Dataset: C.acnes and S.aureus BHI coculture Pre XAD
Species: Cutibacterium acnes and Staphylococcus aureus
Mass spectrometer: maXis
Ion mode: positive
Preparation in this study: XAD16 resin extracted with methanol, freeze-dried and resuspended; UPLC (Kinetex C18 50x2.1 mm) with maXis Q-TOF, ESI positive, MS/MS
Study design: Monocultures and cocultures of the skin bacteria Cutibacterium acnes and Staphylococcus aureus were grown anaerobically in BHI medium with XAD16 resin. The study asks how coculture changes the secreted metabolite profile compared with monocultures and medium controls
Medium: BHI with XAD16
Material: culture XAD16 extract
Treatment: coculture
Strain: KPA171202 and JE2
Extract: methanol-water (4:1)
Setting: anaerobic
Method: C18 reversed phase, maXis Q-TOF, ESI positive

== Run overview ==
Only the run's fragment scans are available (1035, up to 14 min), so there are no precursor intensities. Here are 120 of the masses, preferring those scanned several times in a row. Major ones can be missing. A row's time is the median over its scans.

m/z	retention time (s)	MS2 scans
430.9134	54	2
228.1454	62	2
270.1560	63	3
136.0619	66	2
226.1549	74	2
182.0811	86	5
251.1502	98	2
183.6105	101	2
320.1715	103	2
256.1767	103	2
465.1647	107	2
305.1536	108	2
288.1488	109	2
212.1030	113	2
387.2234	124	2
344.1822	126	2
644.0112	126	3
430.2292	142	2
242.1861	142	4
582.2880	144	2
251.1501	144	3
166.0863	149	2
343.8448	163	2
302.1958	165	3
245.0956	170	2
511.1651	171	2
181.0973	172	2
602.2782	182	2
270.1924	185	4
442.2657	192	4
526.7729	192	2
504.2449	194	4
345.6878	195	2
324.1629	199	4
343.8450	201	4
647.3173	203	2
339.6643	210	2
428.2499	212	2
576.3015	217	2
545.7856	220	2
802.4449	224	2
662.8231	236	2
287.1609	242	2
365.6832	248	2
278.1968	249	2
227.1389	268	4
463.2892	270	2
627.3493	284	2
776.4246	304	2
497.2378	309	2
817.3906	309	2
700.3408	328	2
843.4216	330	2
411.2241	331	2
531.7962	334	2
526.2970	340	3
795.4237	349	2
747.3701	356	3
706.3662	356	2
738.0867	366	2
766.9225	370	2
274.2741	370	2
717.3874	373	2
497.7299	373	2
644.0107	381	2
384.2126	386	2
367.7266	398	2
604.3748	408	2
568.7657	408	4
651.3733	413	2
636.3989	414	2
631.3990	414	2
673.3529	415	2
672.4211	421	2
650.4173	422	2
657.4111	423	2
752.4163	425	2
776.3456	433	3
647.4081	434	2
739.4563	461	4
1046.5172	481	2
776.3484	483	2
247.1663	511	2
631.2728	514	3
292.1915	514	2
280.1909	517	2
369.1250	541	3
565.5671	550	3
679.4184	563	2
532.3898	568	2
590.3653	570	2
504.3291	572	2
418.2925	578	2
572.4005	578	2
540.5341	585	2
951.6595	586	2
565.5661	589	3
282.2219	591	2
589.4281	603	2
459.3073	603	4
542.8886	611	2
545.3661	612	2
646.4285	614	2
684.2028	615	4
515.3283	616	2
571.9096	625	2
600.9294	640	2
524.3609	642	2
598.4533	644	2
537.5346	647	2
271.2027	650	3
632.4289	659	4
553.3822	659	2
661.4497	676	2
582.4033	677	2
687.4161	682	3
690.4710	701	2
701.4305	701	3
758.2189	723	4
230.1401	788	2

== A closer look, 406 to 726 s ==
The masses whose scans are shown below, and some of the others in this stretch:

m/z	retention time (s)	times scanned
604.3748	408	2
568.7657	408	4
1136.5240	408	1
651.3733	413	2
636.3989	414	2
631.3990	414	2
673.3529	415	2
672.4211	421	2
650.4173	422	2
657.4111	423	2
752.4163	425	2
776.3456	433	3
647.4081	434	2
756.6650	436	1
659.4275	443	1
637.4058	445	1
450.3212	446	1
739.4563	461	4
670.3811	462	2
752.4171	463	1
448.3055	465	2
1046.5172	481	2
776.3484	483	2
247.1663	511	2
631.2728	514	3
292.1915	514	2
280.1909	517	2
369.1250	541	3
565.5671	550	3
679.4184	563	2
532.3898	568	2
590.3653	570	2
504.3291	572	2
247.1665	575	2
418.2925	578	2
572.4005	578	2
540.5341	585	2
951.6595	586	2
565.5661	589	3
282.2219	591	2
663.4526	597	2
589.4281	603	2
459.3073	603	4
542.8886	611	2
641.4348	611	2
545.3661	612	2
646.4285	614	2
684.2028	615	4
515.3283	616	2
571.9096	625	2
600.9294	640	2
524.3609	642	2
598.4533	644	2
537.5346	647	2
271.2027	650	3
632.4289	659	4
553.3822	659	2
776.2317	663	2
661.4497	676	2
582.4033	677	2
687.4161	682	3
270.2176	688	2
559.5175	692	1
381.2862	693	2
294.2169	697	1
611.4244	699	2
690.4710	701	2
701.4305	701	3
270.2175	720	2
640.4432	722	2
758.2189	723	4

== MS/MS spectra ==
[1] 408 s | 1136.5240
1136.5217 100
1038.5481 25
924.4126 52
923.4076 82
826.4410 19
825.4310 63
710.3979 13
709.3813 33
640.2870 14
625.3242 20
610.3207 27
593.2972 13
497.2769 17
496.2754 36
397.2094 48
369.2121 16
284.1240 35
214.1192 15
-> Precursor loses H3PO4 to 1038.5481.

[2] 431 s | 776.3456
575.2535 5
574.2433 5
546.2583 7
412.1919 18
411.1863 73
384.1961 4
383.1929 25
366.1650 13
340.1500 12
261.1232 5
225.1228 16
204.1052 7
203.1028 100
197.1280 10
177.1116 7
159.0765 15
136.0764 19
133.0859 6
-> C35H50N7O13+; most likely C35H49N7O13 as [M+H]+. No structure assigned.
Ranked candidates for C35H49N7O13 [M+H]+:
  CC(C)CC(NC(=O)C1CCC(=O)N1)C(=O)NC(CC(=O)O)C(=O)NC(C)C(=O)NC(Cc1ccc(O)cc1)C(=O)N1CCCC1C(=O)NC(CO)C(=O)O (in silico) (10%)
  other (90%)
Fragment ions:
  383.1929: C17H27N4O6+
  366.1650: C17H24N3O6+
  340.1500: C15H22N3O6+
  261.1232: C14H17N2O3+
  225.1228: C11H17N2O3+
  203.1028: C8H15N2O4+
  197.1280: C10H17N2O2+
  177.1116: C8H17O4+
  159.0765: C6H11N2O3+
  136.0764: C8H10NO+
  133.0859: C6H13O3+

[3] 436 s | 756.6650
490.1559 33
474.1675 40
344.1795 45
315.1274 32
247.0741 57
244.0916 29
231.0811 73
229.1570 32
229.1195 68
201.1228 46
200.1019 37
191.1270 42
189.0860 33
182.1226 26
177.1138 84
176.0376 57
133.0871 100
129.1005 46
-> No annotation.

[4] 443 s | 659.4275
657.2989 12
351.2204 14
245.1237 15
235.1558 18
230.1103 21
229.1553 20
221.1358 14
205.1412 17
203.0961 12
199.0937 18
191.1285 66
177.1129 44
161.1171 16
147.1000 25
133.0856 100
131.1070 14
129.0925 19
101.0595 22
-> Ion formula probably C40H60NaO6+. The call may need more than this one scan.
Fragment ions:
  229.1553: C14H22NaO+
  199.0937: C8H16NaO4+
  191.1285: C9H19O4+
  161.1171: C8H17O3+
  131.1070: C7H15O2+
  101.0595: C5H9O2+

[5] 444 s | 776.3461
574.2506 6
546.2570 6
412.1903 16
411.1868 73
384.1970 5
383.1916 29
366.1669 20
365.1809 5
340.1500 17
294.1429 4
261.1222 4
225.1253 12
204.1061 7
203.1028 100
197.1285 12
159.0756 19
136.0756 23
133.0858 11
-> C35H50N7O13+; most likely C35H49N7O13 as [M+H]+. No structure assigned. Class: Polypeptides.
Ranked candidates for C35H49N7O13 [M+H]+:
  CC(C)CC(NC(=O)C1CCC(=O)N1)C(=O)NC(CC(=O)O)C(=O)NC(C)C(=O)NC(Cc1ccc(O)cc1)C(=O)N1CCCC1C(=O)NC(CO)C(=O)O (in silico) (10%)
  other (90%)
Fragment ions:
  340.1500: C15H22N3O6+
  225.1253: C14H15N3+•
  203.1028: C8H15N2O4+
  197.1285: C10H17N2O2+
  159.0756: C6H11N2O3+
  136.0756: C8H10NO+
  133.0858: C6H13O3+

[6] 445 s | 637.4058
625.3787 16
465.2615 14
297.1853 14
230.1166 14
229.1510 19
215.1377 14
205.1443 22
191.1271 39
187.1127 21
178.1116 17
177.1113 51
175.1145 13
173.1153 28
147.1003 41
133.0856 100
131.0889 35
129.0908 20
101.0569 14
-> Low-mass fragments fit 133.0856 C6H13O3+, 129.0908 C7H13O2+.

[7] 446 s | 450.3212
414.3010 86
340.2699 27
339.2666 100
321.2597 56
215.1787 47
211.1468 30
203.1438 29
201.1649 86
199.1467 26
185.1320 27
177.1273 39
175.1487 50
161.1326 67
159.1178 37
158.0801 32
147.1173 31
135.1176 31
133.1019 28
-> The ion is C26H44NO5+.

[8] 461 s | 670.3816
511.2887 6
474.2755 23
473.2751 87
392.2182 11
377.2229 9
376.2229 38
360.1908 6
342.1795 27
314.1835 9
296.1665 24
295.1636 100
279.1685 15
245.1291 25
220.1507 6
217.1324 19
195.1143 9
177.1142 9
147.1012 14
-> C35H52N5O8+; most likely C35H51N5O8 as [M+H]+. No structure assigned. Class: Polypeptides.
Fragment ions:
  473.2751: C25H37N4O5+
  392.2182: C20H30N3O5+
  377.2229: C24H29N2O2+
  376.2229: C20H30N3O4+
  360.1908: C19H26N3O4+
  342.1795: C16H26N2O6+•
  295.1636: C13H21N5O3+•
  245.1291: C14H17N2O2+
  217.1324: C11H15N5+•
  147.1012: C7H15O3+

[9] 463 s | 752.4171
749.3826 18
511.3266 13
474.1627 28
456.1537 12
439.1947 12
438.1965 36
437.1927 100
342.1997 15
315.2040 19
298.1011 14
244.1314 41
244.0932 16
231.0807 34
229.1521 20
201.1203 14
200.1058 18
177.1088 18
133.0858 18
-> Low-mass fragments fit 133.0858 C6H13O3+.

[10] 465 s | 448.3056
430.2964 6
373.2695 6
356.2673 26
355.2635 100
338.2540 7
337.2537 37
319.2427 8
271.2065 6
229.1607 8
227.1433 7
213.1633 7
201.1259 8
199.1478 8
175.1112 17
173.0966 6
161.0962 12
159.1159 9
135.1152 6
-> The ion is C26H42NO5+. Class: Steroids and steroid derivatives.
Fragment ions:
  430.2964: C26H40NO4+ (loss of H2O)
  355.2635: C24H35O2+ (loss of C2H7NO3)
  337.2537: C24H33O+
  319.2427: C24H31+
  227.1433: C16H19O+
  213.1633: C16H21+
  199.1478: C15H19+
  175.1112: C12H15O+
  173.0966: C12H13O+
  161.0962: C11H13O+
  159.1159: C12H15+

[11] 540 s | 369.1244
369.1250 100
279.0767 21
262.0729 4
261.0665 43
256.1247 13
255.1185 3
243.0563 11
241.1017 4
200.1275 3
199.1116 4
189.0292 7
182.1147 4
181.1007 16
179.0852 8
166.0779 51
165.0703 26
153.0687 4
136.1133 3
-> C21H22O4P+; most likely C21H21O4P as [M+H]+. No structure assigned.
Ranked candidates for C21H21O4P [M+H]+:
  Tri-o-tolyl phosphate, Cc1ccccc1OP(=O)(Oc1ccccc1C)Oc1ccccc1C (21%)
  Tris(4-methylphenyl) phosphate, Cc1ccc(OP(=O)(Oc2ccc(C)cc2)Oc2ccc(C)cc2)cc1 (15%)
  Tri-m-Tolyl Phosphate, Cc1cccc(OP(=O)(Oc2cccc(C)c2)Oc2cccc(C)c2)c1 (11%)
  Cc1ccc(OP(=O)(Oc2cccc(C)c2)Oc2cccc(C)c2)cc1 (3%)
  other (50%)
Fragment ions:
  369.1250: C21H22O4P+ precursor
  261.0665: C14H14O3P+
  256.1247: C20H16+•
  241.1017: C19H13+
  199.1116: C14H15O+
  181.1007: C14H13+
  179.0852: C14H11+
  166.0779: C13H10+•
  165.0703: C13H9+

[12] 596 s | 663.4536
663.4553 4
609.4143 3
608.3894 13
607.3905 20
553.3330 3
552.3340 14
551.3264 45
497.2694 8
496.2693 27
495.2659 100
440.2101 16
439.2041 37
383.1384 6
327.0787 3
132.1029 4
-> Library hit: Tris(2,4-di-tert-butylphenyl)phosphate; C42H63O4P; [M+H]+; CC(C)(C)c1ccc(OP(=O)(Oc2ccc(C(C)(C)C)cc2C(C)(C)C)Oc2ccc(C(C)(C)C)cc2C(C)(C)C)c(C(C)(C)C)c1.
Fragment ions:
  663.4553: C42H64O4P+ precursor
  607.3905: C38H56O4P+ (loss of C4H8)
  552.3340: C34H49O4P+•
  551.3264: C34H48O4P+
  495.2659: C30H40O4P+
  439.2041: C26H32O4P+
  327.0787: C18H16O4P+

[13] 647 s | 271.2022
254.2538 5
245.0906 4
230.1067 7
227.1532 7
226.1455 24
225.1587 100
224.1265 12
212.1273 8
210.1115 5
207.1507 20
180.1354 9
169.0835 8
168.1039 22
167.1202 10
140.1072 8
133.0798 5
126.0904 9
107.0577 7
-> Precursor loses C2H7N to 226.1455. Low-mass fragments fit 140.1072 C8H14NO+.

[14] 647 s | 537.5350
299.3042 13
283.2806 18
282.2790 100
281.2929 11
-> Tentatively N-[2-(hexadecanoylamino)ethyl]hexadecanamide, CCCCCCCCCCCCCCCC(=O)NCCNC(=O)CCCCCCCCCCCCCCC or a related isomer (C34H68N2O2, [M+H]+).
Fragment ions:
  282.2790: C18H36NO+

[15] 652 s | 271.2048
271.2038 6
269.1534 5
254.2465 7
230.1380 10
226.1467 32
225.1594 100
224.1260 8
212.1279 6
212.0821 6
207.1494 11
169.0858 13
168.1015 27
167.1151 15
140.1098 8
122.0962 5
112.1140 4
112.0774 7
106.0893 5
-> Precursor loses C2H7N to 226.1467.

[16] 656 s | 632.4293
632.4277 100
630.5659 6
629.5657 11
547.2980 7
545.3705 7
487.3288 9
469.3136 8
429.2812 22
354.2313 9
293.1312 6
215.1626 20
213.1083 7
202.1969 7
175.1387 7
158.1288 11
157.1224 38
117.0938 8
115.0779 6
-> Low-mass fragments fit 158.1288 C7H16N3O+, 157.1224 C9H17O2+.

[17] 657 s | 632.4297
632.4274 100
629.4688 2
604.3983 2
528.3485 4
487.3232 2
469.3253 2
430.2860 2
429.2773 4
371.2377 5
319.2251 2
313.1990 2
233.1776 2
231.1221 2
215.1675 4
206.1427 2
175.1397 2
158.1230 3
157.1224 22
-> Precursor loses C2H4 to 604.3983. Low-mass fragments fit 157.1224 C9H17O2+.

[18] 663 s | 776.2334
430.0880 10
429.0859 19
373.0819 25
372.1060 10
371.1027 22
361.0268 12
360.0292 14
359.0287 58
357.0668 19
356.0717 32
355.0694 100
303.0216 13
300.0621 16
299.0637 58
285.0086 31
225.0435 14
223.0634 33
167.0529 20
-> Likely siloxane background ion.

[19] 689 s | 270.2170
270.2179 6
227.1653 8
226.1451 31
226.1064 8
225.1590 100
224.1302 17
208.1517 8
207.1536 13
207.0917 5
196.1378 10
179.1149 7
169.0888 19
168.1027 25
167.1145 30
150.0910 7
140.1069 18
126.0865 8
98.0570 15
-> C14H28N3O2+; most likely C14H27N3O2 as [M+H]+. No structure assigned. A better scan would help confirm this.
Fragment ions:
  270.2179: C14H28N3O2+ precursor
  225.1590: C12H21N2O2+ (loss of C2H7N)
  168.1027: C9H14NO2+
  140.1069: C8H14NO+

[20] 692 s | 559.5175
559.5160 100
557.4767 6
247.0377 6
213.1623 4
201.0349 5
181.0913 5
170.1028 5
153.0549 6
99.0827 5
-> The ion is C34H68N2NaO2+. Another ion of the same compound would help confirm this.

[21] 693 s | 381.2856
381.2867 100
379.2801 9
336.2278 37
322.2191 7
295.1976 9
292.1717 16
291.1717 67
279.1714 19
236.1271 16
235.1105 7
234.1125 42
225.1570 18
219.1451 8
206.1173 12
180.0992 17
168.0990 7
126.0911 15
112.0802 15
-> Precursor loses C2H7N to 336.2278. Low-mass fragments fit 126.0911 C7H12NO+.

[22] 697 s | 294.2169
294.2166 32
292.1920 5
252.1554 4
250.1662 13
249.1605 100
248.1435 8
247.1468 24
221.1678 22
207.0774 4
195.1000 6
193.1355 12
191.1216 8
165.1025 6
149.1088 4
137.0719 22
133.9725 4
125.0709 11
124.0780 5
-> Low-mass fragments fit 165.1025 C9H13N2O+, 125.0709 C6H9N2O+.

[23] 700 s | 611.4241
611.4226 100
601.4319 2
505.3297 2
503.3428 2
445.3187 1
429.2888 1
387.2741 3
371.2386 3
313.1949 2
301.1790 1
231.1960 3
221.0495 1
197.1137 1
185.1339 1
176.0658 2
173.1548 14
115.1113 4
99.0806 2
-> Low-mass fragments fit 115.1113 C7H15O+, 99.0806 C6H11O+.

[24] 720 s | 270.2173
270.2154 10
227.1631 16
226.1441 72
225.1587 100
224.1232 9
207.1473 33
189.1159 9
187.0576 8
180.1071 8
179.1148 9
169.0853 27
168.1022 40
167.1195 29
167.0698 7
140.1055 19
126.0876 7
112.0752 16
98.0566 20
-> The ion is C14H28N3O2+. A better scan would help confirm this.

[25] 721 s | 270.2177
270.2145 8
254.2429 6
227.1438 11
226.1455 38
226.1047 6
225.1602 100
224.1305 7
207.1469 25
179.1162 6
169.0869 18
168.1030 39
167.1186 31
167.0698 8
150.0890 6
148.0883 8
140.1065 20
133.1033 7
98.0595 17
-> The ion is C14H28N3O2+. A better scan would help confirm this.
Fragment ions:
  270.2145: C14H28N3O2+ precursor
  225.1602: C12H21N2O2+ (loss of C2H7N)
  167.1186: C9H15N2O+
  140.1065: C8H14NO+
  98.0595: C5H8NO+

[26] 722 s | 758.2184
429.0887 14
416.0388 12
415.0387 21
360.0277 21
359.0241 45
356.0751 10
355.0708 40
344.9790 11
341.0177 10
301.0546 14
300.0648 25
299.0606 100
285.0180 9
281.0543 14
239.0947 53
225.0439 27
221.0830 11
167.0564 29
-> Low-mass fragments fit 167.0564 C6H7N4O2+.

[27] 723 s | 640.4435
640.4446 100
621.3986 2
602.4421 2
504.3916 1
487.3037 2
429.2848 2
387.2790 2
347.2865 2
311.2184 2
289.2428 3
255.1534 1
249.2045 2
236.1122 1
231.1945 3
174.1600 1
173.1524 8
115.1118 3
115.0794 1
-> Low-mass fragments fit 174.1600 C8H20N3O+, 115.1118 C7H15O+.

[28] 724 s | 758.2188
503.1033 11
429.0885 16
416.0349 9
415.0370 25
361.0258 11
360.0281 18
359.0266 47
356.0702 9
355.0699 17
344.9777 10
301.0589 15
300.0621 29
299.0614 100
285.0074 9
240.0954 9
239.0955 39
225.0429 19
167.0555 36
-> Likely siloxane background ion.

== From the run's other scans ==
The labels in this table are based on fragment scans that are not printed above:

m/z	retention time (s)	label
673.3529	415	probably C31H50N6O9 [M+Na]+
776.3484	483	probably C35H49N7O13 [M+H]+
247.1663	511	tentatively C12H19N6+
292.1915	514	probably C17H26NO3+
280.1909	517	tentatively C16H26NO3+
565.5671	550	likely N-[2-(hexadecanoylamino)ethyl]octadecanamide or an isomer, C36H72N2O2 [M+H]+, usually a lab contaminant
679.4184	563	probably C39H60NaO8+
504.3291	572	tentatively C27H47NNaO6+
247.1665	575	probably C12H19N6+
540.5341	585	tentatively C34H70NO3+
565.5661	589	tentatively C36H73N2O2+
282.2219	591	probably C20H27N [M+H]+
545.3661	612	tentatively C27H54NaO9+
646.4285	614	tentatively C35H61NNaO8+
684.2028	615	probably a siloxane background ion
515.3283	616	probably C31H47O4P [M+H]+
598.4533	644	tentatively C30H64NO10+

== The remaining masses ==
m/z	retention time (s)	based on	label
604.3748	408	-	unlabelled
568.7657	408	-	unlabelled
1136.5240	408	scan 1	unlabelled
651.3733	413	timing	probably [M+H]+ of the molecule that gives 673.3529 (C31H50N6O9)
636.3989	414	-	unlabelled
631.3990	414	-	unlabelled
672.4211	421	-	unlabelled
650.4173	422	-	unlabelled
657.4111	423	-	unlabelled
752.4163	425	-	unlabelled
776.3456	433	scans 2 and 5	probably C35H49N7O13 [M+H]+
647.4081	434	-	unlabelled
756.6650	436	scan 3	unlabelled
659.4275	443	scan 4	tentatively C40H60NaO6+
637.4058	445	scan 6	unlabelled
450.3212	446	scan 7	probably C26H44NO5+
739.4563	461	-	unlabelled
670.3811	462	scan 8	probably C35H51N5O8 [M+H]+
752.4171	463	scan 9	unlabelled
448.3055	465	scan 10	C26H42NO5+
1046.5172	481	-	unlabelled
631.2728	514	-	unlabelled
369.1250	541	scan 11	probably C21H21O4P [M+H]+
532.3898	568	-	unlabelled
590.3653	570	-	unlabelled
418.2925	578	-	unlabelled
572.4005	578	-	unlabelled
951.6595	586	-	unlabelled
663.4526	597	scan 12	putatively Tris(2,4-di-tert-butylphenyl)phosphate, C42H63O4P [M+H]+, usually a lab contaminant
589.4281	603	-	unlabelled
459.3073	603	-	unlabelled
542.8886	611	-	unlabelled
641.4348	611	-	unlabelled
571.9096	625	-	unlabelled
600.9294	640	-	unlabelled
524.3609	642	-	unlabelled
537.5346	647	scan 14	tentatively N-[2-(hexadecanoylamino)ethyl]hexadecanamide or an isomer, C34H68N2O2 [M+H]+, usually a lab contaminant
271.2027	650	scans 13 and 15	unlabelled
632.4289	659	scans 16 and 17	unlabelled
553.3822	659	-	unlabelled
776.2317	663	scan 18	probably a siloxane background ion
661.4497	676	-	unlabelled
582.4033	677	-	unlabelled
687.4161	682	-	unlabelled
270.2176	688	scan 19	probably C14H27N3O2 [M+H]+
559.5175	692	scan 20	probably C34H68N2NaO2+
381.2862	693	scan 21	unlabelled
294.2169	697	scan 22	unlabelled
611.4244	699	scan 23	unlabelled
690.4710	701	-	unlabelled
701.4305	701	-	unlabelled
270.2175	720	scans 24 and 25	probably C14H28N3O2+
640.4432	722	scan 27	unlabelled
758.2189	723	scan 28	probably a siloxane background ion

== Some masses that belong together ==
- At 415 s, 2 masses probably come from one molecule, C31H50N6O9: 673.3529 [M+Na]+ and 651.3733 [M+H]+.